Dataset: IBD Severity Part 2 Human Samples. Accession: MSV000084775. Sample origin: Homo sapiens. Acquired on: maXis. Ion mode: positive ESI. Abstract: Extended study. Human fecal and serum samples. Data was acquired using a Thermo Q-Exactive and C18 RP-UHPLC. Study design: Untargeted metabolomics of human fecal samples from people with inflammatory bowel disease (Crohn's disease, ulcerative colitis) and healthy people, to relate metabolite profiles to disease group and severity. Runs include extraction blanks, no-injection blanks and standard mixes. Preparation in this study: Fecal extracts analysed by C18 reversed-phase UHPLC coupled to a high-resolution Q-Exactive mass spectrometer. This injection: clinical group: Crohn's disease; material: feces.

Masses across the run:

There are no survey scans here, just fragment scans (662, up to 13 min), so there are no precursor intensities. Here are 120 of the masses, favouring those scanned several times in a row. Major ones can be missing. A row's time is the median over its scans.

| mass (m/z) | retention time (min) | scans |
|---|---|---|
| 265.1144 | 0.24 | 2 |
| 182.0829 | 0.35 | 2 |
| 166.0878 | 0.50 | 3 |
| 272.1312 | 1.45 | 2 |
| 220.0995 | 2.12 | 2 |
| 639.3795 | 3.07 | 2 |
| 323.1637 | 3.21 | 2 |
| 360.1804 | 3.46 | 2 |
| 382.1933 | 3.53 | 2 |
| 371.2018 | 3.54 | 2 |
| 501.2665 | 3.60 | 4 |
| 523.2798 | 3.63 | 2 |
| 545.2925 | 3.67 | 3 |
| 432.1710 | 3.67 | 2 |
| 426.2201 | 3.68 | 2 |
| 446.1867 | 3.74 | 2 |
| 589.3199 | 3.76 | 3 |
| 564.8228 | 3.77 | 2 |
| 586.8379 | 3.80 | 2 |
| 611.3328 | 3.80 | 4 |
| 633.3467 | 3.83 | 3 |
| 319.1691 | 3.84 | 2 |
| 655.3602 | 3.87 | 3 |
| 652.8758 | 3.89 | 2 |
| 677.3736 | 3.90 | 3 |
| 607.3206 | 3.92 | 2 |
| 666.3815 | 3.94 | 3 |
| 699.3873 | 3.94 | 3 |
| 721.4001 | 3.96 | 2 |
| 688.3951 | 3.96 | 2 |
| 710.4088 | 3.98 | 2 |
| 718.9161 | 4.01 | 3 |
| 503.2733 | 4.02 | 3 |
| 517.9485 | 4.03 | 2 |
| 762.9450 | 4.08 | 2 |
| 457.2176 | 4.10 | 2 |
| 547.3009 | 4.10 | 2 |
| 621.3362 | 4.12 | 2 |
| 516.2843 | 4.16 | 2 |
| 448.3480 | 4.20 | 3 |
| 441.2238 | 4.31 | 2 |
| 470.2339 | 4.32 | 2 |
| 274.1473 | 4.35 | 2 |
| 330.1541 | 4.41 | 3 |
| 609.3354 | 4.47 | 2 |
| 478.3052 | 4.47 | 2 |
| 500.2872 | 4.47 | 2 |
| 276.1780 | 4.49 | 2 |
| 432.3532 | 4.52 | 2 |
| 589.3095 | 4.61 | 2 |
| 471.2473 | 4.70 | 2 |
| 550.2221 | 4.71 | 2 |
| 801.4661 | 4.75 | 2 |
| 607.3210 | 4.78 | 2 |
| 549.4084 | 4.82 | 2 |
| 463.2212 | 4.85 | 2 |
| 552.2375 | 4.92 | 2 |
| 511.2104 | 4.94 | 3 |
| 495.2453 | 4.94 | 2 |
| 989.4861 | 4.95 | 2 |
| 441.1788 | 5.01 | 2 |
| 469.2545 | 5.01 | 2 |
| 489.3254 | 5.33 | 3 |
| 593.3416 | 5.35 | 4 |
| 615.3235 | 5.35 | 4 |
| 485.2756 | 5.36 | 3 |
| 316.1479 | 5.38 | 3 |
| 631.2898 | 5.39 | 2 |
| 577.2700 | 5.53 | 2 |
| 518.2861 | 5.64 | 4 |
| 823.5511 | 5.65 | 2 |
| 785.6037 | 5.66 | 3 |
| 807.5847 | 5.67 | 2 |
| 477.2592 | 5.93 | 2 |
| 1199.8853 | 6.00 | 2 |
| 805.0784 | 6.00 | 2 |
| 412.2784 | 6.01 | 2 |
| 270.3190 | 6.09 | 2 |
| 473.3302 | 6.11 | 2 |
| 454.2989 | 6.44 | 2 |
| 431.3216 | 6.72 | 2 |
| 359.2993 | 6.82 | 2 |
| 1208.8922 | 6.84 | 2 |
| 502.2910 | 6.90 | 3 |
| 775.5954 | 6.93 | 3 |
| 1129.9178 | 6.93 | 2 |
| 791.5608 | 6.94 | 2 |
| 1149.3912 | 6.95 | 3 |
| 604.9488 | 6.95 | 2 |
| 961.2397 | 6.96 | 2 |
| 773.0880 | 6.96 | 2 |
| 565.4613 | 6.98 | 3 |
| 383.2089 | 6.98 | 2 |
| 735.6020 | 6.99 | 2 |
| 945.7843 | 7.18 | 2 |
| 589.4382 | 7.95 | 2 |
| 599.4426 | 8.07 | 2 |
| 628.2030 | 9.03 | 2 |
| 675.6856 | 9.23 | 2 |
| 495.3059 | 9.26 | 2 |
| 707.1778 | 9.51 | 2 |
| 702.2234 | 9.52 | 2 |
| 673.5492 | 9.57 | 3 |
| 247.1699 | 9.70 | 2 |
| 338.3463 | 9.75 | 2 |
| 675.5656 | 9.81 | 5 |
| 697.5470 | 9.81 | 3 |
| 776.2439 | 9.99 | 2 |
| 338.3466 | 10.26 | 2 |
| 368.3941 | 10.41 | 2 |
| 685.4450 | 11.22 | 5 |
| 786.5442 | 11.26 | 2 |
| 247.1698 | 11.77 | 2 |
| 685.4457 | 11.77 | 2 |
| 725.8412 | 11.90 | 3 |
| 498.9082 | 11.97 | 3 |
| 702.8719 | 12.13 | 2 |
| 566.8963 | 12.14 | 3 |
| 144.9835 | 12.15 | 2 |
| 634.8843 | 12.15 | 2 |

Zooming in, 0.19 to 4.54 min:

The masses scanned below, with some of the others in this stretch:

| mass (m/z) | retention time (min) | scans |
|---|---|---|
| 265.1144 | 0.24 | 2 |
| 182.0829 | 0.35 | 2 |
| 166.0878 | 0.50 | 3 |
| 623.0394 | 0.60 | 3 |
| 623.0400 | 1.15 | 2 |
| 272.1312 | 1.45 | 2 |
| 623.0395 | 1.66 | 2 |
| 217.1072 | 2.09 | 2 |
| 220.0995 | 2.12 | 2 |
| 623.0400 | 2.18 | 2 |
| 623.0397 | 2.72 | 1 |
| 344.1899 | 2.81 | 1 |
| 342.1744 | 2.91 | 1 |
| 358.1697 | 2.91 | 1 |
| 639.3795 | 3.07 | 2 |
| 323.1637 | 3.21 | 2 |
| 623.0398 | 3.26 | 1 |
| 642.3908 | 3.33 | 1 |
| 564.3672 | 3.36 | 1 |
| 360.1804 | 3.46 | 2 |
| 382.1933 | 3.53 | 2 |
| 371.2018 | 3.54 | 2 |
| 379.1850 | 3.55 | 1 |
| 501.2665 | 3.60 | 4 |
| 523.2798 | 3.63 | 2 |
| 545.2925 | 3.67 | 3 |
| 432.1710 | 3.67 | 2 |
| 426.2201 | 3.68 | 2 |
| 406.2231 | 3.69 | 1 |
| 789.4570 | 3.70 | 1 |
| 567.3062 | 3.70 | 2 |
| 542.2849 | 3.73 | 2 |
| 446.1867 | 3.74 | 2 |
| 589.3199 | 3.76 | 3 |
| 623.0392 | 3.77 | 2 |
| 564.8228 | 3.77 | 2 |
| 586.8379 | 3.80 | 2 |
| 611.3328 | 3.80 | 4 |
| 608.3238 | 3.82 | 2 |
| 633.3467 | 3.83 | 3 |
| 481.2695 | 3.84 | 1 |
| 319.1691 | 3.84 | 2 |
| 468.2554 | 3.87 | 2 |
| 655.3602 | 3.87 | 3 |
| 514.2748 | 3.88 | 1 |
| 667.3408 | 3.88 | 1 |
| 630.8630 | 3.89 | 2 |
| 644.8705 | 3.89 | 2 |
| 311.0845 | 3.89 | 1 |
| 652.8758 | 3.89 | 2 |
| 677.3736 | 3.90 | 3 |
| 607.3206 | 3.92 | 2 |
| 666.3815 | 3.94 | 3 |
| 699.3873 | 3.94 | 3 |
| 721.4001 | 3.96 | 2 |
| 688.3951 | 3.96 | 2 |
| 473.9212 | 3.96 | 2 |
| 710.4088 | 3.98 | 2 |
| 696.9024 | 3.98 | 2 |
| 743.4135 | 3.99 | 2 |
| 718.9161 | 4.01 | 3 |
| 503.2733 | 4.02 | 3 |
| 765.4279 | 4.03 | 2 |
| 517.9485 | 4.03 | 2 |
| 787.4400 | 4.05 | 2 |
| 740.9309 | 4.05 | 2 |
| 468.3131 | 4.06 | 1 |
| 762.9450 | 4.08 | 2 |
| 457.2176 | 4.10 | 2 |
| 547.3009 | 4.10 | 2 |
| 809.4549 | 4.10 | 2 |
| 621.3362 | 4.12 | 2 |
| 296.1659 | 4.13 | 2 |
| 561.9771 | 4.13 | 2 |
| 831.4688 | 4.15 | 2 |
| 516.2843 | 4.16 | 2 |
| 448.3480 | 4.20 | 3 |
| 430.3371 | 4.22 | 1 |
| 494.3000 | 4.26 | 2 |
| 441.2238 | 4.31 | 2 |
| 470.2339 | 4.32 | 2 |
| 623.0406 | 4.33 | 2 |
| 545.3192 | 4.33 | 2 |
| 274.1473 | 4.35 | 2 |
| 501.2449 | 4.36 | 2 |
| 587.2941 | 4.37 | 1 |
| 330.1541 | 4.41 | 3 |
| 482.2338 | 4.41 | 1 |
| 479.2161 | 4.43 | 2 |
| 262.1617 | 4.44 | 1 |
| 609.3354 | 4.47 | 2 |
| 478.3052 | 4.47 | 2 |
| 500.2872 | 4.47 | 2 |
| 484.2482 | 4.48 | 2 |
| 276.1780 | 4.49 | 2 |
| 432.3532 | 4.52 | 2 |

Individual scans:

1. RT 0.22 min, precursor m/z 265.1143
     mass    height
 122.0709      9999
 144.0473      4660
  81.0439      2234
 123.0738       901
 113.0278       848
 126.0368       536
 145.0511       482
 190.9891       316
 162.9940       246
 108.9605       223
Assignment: Best ion formula, uncertain: C12H17N4OS+. Likely class: Diazines. A better scan would help confirm this.
Peaks:
- 144.0473 C6H10NOS+
- 126.0368 C6H8NS+
- 122.0709 C6H8N3+
- 81.0439 C4H5N2+

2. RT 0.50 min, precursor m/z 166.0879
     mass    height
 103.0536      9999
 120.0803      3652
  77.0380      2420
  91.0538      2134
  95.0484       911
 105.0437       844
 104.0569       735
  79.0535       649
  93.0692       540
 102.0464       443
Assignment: [M+H]+ of C9H11NO2; best candidate, uncertain: Phenylalanine, NC(Cc1ccccc1)C(=O)O.
Possible structures for C9H11NO2 [M+H]+ (probability):
- 0.68 Phenylalanine, NC(Cc1ccccc1)C(=O)O
- 0.32 other
Peaks:
- 120.0803 C8H10N+
- 103.0536 C8H7+
- 95.0484 C6H7O+
- 93.0692 C7H9+
- 91.0538 C7H7+
- 79.0535 C6H7+
- 77.0380 C6H5+

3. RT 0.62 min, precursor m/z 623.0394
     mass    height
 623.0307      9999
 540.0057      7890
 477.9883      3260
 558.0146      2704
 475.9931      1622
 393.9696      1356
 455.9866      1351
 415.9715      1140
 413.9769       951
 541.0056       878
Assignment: Likely inorganic or metal-containing ion. A better scan would help confirm this.

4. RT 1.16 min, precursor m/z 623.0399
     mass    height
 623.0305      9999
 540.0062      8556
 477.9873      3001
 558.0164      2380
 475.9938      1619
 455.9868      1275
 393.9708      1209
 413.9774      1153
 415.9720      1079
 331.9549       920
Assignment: Likely inorganic or metal-containing ion. A better scan would help confirm this.

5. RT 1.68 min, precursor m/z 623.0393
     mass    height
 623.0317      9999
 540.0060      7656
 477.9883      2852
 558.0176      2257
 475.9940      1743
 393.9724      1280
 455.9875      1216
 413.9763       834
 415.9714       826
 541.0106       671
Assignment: Likely inorganic or metal-containing ion. A better scan would help confirm this.

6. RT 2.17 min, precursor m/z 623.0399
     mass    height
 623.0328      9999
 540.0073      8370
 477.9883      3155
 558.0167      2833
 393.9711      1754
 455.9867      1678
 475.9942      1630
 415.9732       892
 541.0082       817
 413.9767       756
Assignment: Likely inorganic or metal-containing ion. A better scan would help confirm this.

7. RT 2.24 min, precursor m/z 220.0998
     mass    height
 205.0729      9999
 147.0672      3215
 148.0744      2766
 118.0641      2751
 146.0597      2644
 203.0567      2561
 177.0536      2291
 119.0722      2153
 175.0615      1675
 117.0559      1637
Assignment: Ion formula C12H14NO3+; adduct and structure open.
Peaks:
- 177.0536 C10H9O3+
- 148.0744 C9H10NO+
- 146.0597 C9H8NO+
- 118.0641 C8H8N+

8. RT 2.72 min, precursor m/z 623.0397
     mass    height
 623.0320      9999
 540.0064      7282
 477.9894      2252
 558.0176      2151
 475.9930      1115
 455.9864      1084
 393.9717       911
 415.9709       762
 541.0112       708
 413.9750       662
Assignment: Likely inorganic or metal-containing ion. A better scan would help confirm this.

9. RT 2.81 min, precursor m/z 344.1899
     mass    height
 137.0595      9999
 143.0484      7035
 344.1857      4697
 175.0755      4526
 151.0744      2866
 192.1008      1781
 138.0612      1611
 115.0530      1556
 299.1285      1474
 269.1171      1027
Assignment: Ion C20H26NO4+, likely [M]+ of C20H26NO4; structure open. Likely class: Isoquinolines and derivatives.
Possible structures for C20H26NO4 [M]+ (probability):
- 0.06 COc1cc(CC2c3cc(O)c(OC)cc3CC[N+]2(C)C)ccc1O
- 0.05 Tembetarine, COc1ccc(CC2c3cc(O)c(OC)cc3CC[N+]2(C)C)cc1O
- 0.04 COc1ccc(CC2c3cc(OC)c(O)cc3CC[N+]2(C)C)cc1O
- 0.85 other
Peaks:
- 344.1857 precursor
- 299.1285 C18H19O4+
- 269.1171 C17H17O3+
- 192.1008 C11H14NO2+
- 175.0755 C11H11O2+
- 151.0744 C9H11O2+
- 143.0484 C10H7O+
- 137.0595 C8H9O2+
- 115.0530 C9H7+

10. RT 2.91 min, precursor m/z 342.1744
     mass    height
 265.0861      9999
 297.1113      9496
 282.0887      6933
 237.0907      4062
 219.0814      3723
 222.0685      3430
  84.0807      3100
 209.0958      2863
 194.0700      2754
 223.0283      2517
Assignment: Best ion formula, uncertain: C20H24NO4+.
Peaks:
- 297.1113 C18H17O4+
- 265.0861 C17H13O3+
- 237.0907 C16H13O2+
- 209.0958 C15H13O+
- 84.0807 C5H10N+

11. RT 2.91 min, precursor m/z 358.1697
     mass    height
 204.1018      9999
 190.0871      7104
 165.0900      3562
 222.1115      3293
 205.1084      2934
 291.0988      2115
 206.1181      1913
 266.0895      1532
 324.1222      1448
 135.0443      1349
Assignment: Likely calcium adduct ion: CaC17H29NO3Na+.

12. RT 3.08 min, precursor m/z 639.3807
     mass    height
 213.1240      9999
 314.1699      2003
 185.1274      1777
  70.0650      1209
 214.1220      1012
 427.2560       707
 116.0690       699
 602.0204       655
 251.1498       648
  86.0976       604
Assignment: Best ion formula, uncertain: C30H51N6O9+. A better scan would help confirm this.
Peaks:
- 214.1220 C14H16NO+
- 185.1274 C9H17N2O2+
- 116.0690 C5H10NO2+
- 86.0976 C5H12N+
- 70.0650 C4H8N+

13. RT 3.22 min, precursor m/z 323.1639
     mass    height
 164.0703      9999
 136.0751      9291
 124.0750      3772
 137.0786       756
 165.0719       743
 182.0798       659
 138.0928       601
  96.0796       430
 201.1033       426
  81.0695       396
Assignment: Best ion formula, uncertain: C16H23N2O5+. A better scan would help confirm this.
Peaks:
- 201.1033 C12H13N2O+
- 182.0798 C9H12NO3+
- 164.0703 C9H10NO2+
- 136.0751 C8H10NO+
- 124.0750 C7H10NO+
- 96.0796 C6H10N+

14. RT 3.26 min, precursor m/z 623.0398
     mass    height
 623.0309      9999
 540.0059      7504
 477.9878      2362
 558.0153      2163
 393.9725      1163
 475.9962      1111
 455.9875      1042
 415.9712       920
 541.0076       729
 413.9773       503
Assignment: Likely inorganic or metal-containing ion. A better scan would help confirm this.

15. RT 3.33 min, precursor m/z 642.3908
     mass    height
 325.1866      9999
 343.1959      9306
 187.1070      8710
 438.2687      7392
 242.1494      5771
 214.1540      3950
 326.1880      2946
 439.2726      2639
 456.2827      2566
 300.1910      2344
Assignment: Ion C29H52N7O9+, likely [M+H]+ of C29H51N7O9; structure open.
Peaks:
- 242.1494 C11H20N3O3+
- 214.1540 C10H20N3O2+
- 187.1070 C8H15N2O3+

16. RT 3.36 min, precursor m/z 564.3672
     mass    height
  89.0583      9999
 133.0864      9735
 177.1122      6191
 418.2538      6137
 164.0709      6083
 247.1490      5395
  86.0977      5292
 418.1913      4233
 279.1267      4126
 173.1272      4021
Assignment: Ion formula C24H54NO13+; adduct and structure open. A better scan would help confirm this.
Peaks:
- 247.1490 C19H19+
- 177.1122 C8H17O4+
- 164.0709 C9H10NO2+
- 133.0864 C6H13O3+
- 89.0583 C4H9O2+

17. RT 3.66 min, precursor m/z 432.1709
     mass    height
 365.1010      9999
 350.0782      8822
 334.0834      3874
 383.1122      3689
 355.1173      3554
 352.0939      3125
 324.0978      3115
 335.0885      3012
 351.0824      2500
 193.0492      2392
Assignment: Likely metal adduct ion.

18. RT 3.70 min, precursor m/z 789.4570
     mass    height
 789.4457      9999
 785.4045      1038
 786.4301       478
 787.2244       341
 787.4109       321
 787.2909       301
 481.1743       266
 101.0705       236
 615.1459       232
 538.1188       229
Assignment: Best ion formula, uncertain: C34H70NaO18+. A better scan would help confirm this.

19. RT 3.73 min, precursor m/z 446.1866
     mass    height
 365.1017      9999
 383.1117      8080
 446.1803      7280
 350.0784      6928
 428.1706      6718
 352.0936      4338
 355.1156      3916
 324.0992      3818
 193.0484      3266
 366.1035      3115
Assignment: [M+H]+ of C23H27NO8; best candidate, uncertain: Narceine, COc1ccc(C(=O)Cc2c(CCN(C)C)cc3c(c2OC)OCO3)c(C(=O)O)c1OC. A better scan would help confirm this.
Possible structures for C23H27NO8 [M+H]+ (probability):
- 0.50 Narceine, COc1ccc(C(=O)Cc2c(CCN(C)C)cc3c(c2OC)OCO3)c(C(=O)O)c1OC
- 0.50 other
Peaks:
- 446.1803 precursor
- 428.1706 C23H26NO7+
- 383.1117 C21H19O7+
- 365.1017 C21H17O6+
- 355.1156 C20H19O6+
- 193.0484 C10H9O4+

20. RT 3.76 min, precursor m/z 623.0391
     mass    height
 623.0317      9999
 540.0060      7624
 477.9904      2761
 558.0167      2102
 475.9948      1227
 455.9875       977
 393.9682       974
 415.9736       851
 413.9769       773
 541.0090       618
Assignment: Likely inorganic or metal-containing ion. A better scan would help confirm this.

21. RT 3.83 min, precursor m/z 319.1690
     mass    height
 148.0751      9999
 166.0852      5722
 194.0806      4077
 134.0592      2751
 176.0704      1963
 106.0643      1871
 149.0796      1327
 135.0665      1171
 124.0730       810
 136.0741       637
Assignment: Ion C17H23N2O4+, likely [M+H]+ of C17H22N2O4; structure open.
Peaks:
- 194.0806 C10H12NO3+
- 176.0704 C10H10NO2+
- 166.0852 C9H12NO2+
- 148.0751 C9H10NO+
- 136.0741 C8H10NO+
- 134.0592 C8H8NO+
- 106.0643 C7H8N+

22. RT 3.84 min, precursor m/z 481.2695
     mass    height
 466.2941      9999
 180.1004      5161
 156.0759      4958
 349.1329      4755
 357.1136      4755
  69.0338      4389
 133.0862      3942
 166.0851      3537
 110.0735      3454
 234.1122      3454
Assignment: Best ion formula, uncertain: C20H42NaO11+. A better scan would help confirm this. Much of the strong signal is not assigned to this ion.

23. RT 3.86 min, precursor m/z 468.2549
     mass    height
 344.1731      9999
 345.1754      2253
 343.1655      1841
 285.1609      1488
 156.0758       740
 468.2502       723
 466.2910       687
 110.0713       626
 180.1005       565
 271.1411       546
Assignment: Best ion formula, uncertain: C26H34N3O5+. A better scan would help confirm this.
Peaks:
- 468.2502 precursor
- 271.1411 C16H19N2O2+
- 180.1005 C10H14NO2+
- 156.0758 C6H10N3O2+
- 110.0713 C5H8N3+

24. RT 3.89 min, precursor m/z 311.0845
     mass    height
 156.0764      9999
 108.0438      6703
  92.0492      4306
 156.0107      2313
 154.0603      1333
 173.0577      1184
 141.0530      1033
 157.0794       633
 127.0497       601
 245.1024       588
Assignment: [M+H]+ of C12H14N4O4S; best candidate, uncertain: Sulfadimethoxine, COc1cc(NS(=O)(=O)c2ccc(N)cc2)nc(OC)n1. Likely class: Benzene and substituted derivatives. A better scan would help confirm this.
Possible structures for C12H14N4O4S [M+H]+ (probability):
- 0.68 Sulfadimethoxine, COc1cc(NS(=O)(=O)c2ccc(N)cc2)nc(OC)n1
- 0.07 Sulfadoxine, COc1ncnc(NS(=O)(=O)c2ccc(N)cc2)c1OC
- 0.05 sulphamoprine, COc1cc(OC)nc(NS(=O)(=O)c2ccc(N)cc2)n1
- 0.20 other
Peaks:
- 245.1024 C12H13N4O2+
- 156.0764 C6H10N3O2+
- 156.0107 C6H6NO2S+
- 154.0603 C6H8N3O2+
- 141.0530 C7H9O3+
- 127.0497 C5H7N2O2+
- 108.0438 C6H6NO+
- 92.0492 C6H6N+

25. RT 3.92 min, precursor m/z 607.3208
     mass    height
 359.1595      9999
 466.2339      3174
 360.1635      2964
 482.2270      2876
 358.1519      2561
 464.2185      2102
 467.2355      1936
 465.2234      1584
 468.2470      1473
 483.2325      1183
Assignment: Best ion formula, uncertain: C33H43N4O7+.
Peaks:
- 465.2234 C28H33O6+
- 358.1519 C22H20N3O2+

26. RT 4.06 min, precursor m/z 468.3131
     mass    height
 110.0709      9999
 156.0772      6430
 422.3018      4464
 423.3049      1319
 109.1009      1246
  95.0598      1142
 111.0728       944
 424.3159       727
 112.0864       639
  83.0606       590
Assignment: Ion formula C24H42N3O6+; adduct and structure open. A better scan would help confirm this.
Possible structures for C24H41N3O6 [M+H]+ (probability):
- 0.08 O=C(O)CCCCCCCCCCCCCCCC(O)C(=O)NC(Cc1cnc[nH]1)C(=O)O (in silico)
- 0.04 CCCCCCCCC1OOC(CCCCCCCC(=O)NC(Cc2cnc[nH]2)C(=O)O)O1 (in silico)
- 0.88 other
Peaks:
- 424.3159 C23H42N3O4+
- 422.3018 C23H40N3O4+
- 112.0864 C5H10N3+
- 110.0709 C5H8N3+
- 109.1009 C8H13+
- 95.0598 C5H7N2+
- 83.0606 C4H7N2+

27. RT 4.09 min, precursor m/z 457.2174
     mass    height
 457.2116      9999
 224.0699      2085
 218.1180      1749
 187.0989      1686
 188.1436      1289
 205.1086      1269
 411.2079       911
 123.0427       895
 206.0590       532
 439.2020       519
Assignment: Best ion formula, uncertain: C28H29N2O4+.
Peaks:
- 457.2116 precursor
- 439.2020 C28H27N2O3+
- 411.2079 C27H27N2O2+
- 224.0699 C14H10NO2+
- 218.1180 C13H16NO2+
- 206.0590 C14H8NO+
- 188.1436 C13H18N+
- 123.0427 C7H7O2+

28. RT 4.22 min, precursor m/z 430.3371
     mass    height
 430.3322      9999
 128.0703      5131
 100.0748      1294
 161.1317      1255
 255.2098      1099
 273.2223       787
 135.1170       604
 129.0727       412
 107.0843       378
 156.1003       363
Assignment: Ion C27H44NO3+, likely [M+H]+ of C27H43NO3; structure open.
Peaks:
- 430.3322 precursor
- 273.2223 C19H29O+
- 255.2098 C19H27+
- 161.1317 C12H17+
- 156.1003 C8H14NO2+
- 135.1170 C10H15+
- 128.0703 C6H10NO2+
- 107.0843 C8H11+
- 100.0748 C5H10NO+

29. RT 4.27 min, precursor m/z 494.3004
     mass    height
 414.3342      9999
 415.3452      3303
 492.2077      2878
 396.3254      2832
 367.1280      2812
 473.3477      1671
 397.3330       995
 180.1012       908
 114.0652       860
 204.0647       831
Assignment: Ion C27H44NO5S+, likely [M+H]+ of C27H43NO5S; structure open. A better scan would help confirm this.
Peaks:
- 414.3342 C27H44NO2+
- 396.3254 C27H42NO+
- 204.0647 C11H10NO3+
- 180.1012 C10H14NO2+

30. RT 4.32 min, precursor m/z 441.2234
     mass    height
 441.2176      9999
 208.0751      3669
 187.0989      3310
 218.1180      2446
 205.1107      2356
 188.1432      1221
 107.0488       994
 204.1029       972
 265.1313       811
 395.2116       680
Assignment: Ion C28H29N2O3+, likely [M+H]+ of C28H28N2O3; structure open.
Peaks:
- 441.2176 precursor
- 395.2116 C27H27N2O+
- 265.1313 C17H17N2O+
- 218.1180 C13H16NO2+
- 208.0751 C14H10NO+
- 204.1029 C12H14NO2+
- 188.1432 C13H18N+
- 107.0488 C7H7O+

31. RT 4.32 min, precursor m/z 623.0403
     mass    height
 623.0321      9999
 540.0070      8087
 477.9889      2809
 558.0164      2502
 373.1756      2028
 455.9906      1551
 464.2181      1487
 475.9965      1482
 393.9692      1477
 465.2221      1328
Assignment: Likely inorganic or metal-containing ion. A better scan would help confirm this.

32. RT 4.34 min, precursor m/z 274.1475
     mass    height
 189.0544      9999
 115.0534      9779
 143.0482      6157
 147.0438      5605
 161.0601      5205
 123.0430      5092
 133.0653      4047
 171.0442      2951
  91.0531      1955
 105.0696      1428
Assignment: Best ion formula, uncertain: C16H20NO3+.
Peaks:
- 189.0544 C11H9O3+
- 171.0442 C11H7O2+
- 161.0601 C10H9O2+
- 147.0438 C9H7O2+
- 143.0482 C10H7O+
- 133.0653 C9H9O+
- 123.0430 C7H7O2+
- 115.0534 C9H7+
- 105.0696 C8H9+
- 91.0531 C7H7+

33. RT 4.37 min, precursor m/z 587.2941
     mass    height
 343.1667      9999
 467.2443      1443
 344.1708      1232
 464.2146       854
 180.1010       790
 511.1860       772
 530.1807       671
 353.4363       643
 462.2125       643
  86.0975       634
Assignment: Ion C33H39N4O6+, likely [M+H]+ of C33H38N4O6; structure open. A better scan would help confirm this.
Possible structures for C33H38N4O6 [M+H]+ (probability):
- 0.26 C=CC1=C(C)C(Cc2[nH]c(C=c3[nH]c(=CC4=NC(=O)C(C)C4=CC)c(C)c3CCC(=O)O)c(CCC(=O)O)c2C)NC1=O
- 0.74 other
Peaks:
- 462.2125 C30H28N3O2+
- 180.1010 C10H14NO2+
- 86.0975 C5H12N+

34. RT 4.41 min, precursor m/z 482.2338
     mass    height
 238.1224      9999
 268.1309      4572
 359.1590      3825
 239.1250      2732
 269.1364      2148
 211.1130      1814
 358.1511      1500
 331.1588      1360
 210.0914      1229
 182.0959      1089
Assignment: Ion C26H32N3O6+, likely [M+H]+ of C26H31N3O6; structure open. A better scan would help confirm this.
Peaks:
- 238.1224 C16H16NO+
- 211.1130 C15H15O+
- 210.0914 C14H12NO+
- 182.0959 C13H12N+

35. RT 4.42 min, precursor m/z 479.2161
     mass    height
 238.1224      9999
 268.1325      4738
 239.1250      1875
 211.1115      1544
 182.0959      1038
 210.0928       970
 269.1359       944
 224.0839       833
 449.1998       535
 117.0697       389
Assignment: Ion C28H32ClN2O3+, likely [M+H]+ of C28H31ClN2O3; structure open. A better scan would help confirm this.
Peaks:
- 449.1998 C27H30ClN2O2+
- 268.1325 C17H18NO2+
- 238.1224 C16H16NO+
- 224.0839 C12H15ClNO+
- 211.1115 C15H15O+
- 182.0959 C13H12N+

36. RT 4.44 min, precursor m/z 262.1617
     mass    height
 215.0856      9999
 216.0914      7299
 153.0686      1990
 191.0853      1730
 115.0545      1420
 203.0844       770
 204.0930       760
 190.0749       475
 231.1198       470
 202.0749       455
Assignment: Ion formula C19H20N+; adduct and structure open. Likely class: Dibenzocycloheptenes.
Peaks:
- 203.0844 C16H11+
- 191.0853 C15H11+
- 153.0686 C12H9+
- 115.0545 C9H7+

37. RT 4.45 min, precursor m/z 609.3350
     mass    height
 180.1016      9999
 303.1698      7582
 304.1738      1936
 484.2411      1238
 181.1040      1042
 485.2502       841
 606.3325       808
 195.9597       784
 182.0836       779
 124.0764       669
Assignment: Best ion formula, uncertain: C33H45N4O7+.
Possible structures for C33H44N4O7 [M+H]+ (probability):
- 0.19 CCC1=C(C)C(Cc2[nH]c(Cc3[nH]c(CC4NC(=O)C(C)=C4CCO)c(C)c3CCC(=O)O)c(CCC(=O)O)c2C)NC1=O
- 0.81 other
Peaks:
- 485.2502 C28H37O7+
- 180.1016 C10H14NO2+
- 124.0764 C7H10NO+

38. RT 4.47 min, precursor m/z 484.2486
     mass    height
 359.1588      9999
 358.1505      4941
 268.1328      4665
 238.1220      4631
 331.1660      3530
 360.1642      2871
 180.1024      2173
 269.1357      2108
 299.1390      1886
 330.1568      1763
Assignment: Best ion formula, uncertain: C26H34N3O6+. Likely class: Tetrapyrroles and derivatives. A better scan would help confirm this.
Peaks:
- 299.1390 C17H19N2O3+
- 268.1328 C17H18NO2+
- 238.1220 C16H16NO+
- 180.1024 C10H14NO2+

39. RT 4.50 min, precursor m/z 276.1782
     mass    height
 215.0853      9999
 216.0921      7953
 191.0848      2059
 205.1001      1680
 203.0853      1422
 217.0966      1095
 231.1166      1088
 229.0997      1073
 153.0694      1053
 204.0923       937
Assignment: Best ion formula, uncertain: C20H22N+.
Peaks:
- 231.1166 C18H15+
- 205.1001 C16H13+
- 203.0853 C16H11+
- 191.0848 C15H11+
- 153.0694 C12H9+

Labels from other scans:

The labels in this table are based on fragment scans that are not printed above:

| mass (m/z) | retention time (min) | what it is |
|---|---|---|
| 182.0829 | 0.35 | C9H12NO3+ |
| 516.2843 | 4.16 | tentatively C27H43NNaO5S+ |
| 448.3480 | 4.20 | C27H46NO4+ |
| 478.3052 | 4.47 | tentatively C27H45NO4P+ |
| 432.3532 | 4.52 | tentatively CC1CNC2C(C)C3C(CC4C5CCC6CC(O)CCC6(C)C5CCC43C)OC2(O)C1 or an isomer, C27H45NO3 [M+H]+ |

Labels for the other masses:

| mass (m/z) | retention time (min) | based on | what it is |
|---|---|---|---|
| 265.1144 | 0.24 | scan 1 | tentatively C12H17N4OS+ |
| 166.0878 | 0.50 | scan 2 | tentatively Phenylalanine, C9H11NO2 [M+H]+ |
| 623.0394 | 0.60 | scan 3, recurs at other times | probably an inorganic or metal-containing ion (perhaps background, or a peak's tail) |
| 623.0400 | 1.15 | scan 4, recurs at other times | probably an inorganic or metal-containing ion (perhaps background, or a peak's tail) |
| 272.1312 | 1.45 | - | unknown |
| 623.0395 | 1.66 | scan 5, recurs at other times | probably an inorganic or metal-containing ion (perhaps background, or a peak's tail) |
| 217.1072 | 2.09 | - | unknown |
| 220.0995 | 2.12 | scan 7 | C12H14NO3+ |
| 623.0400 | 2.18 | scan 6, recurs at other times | probably an inorganic or metal-containing ion (perhaps background, or a peak's tail) |
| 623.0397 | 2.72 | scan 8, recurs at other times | probably an inorganic or metal-containing ion (perhaps background, or a peak's tail) |
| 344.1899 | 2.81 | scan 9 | probably C20H26NO4 [M]+ |
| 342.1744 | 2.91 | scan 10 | tentatively C20H24NO4+ |
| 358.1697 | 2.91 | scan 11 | probably a calcium adduct ion |
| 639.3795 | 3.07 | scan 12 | tentatively C30H51N6O9+ |
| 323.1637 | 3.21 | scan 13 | tentatively C16H23N2O5+ |
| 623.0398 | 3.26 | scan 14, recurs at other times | probably an inorganic or metal-containing ion (perhaps background, or a peak's tail) |
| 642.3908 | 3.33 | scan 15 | probably C29H51N7O9 [M+H]+ |
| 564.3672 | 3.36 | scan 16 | probably C24H54NO13+ |
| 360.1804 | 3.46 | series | likely a PEG-type polymer or detergent, one of a series 44.026 Da apart in neutral mass |
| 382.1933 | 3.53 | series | likely a PEG-type polymer or detergent, one of a series 44.026 Da apart in neutral mass |
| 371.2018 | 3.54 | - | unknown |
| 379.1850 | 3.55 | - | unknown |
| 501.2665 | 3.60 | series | likely a PEG-type polymer or detergent, one of a series 44.026 Da apart in neutral mass |
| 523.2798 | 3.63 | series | likely a PEG-type polymer or detergent, one of a series 44.026 Da apart in neutral mass |
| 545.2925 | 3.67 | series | likely a PEG-type polymer or detergent, one of a series 44.026 Da apart in neutral mass |
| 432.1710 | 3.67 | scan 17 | probably a metal adduct ion |
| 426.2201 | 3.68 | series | likely a PEG-type polymer or detergent, one of a series 44.026 Da apart in neutral mass |
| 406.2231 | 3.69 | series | likely a PEG-type polymer or detergent, one of a series 44.026 Da apart in neutral mass |
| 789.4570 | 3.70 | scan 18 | tentatively C34H70NaO18+ |
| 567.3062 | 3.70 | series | likely a PEG-type polymer or detergent, one of a series 44.026 Da apart in neutral mass |
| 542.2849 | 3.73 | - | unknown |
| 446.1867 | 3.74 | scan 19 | tentatively Narceine, C23H27NO8 [M+H]+ |
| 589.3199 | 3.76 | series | likely a PEG-type polymer or detergent, one of a series 44.026 Da apart in neutral mass |
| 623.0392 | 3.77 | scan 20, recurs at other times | probably an inorganic or metal-containing ion (perhaps background, or a peak's tail) |
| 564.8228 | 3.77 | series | likely a PEG-type polymer or detergent, one of a series 44.026 Da apart in neutral mass |
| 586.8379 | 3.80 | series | likely a PEG-type polymer or detergent, one of a series 44.026 Da apart in neutral mass |
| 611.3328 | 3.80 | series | likely a PEG-type polymer or detergent, one of a series 44.026 Da apart in neutral mass |
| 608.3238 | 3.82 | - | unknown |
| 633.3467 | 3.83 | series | likely a PEG-type polymer or detergent, one of a series 44.026 Da apart in neutral mass |
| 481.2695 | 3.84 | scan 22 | tentatively C20H42NaO11+ (the spectrum may be mixed) |
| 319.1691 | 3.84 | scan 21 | probably C17H22N2O4 [M+H]+ |
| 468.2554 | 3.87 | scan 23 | tentatively C26H34N3O5+ |
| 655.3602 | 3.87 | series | likely a PEG-type polymer or detergent, one of a series 44.026 Da apart in neutral mass |
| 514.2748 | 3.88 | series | likely a PEG-type polymer or detergent, one of a series 44.026 Da apart in neutral mass |
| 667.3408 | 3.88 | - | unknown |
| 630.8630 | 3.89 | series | likely a PEG-type polymer or detergent, one of a series 44.026 Da apart in neutral mass |
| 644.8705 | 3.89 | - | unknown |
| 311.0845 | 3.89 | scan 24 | tentatively Sulfadimethoxine, C12H14N4O4S [M+H]+, often an added standard |
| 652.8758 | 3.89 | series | likely a PEG-type polymer or detergent, one of a series 44.026 Da apart in neutral mass |
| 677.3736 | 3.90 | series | likely a PEG-type polymer or detergent, one of a series 44.026 Da apart in neutral mass |
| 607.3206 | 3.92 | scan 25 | tentatively C33H43N4O7+ |
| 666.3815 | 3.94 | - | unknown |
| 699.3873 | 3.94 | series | likely a PEG-type polymer or detergent, one of a series 44.026 Da apart in neutral mass |
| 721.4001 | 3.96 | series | likely a PEG-type polymer or detergent, one of a series 44.026 Da apart in neutral mass |
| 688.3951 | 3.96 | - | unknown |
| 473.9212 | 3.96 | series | likely a PEG-type polymer or detergent, one of a series 44.026 Da apart in neutral mass |
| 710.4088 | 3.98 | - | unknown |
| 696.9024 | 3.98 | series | likely a PEG-type polymer or detergent, one of a series 44.026 Da apart in neutral mass |
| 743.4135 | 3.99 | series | likely a PEG-type polymer or detergent, one of a series 44.026 Da apart in neutral mass |
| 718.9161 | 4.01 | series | likely a PEG-type polymer or detergent, one of a series 44.026 Da apart in neutral mass |
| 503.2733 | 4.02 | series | likely a PEG-type polymer or detergent, one of a series 44.026 Da apart in neutral mass |
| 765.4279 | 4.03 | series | likely a PEG-type polymer or detergent, one of a series 44.026 Da apart in neutral mass |
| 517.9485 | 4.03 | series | likely a PEG-type polymer or detergent, one of a series 44.026 Da apart in neutral mass |
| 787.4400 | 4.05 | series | likely a PEG-type polymer or detergent, one of a series 44.026 Da apart in neutral mass |
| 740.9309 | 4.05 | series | likely a PEG-type polymer or detergent, one of a series 44.026 Da apart in neutral mass |
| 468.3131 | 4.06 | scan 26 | probably C24H42N3O6+ |
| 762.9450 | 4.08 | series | likely a PEG-type polymer or detergent, one of a series 44.026 Da apart in neutral mass |
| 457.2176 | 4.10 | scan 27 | tentatively C28H29N2O4+ |
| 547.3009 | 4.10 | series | likely a PEG-type polymer or detergent, one of a series 44.026 Da apart in neutral mass |
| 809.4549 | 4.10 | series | likely a PEG-type polymer or detergent, one of a series 44.026 Da apart in neutral mass |
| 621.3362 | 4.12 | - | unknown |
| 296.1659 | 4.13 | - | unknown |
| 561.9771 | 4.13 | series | likely a PEG-type polymer or detergent, one of a series 44.026 Da apart in neutral mass |
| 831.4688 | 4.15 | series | likely a PEG-type polymer or detergent, one of a series 44.026 Da apart in neutral mass |
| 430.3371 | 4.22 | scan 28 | probably C27H43NO3 [M+H]+ |
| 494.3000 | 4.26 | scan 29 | probably C27H43NO5S [M+H]+ |
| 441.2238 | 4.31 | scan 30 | probably C28H28N2O3 [M+H]+ |
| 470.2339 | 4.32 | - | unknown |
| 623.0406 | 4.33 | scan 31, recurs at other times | probably an inorganic or metal-containing ion (perhaps background, or a peak's tail) |
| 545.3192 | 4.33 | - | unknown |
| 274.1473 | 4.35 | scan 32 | tentatively C16H20NO3+ |
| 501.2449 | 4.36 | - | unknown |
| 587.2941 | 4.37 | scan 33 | probably C33H38N4O6 [M+H]+ |
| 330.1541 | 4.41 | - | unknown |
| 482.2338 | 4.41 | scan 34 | probably C26H31N3O6 [M+H]+ |
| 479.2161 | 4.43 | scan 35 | probably C28H31ClN2O3 [M+H]+ |
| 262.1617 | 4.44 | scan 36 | C19H20N+ |
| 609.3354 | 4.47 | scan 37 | tentatively C33H45N4O7+ |
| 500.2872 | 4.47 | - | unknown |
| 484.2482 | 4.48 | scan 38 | tentatively C26H34N3O6+ |
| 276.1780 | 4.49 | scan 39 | tentatively C20H22N+ |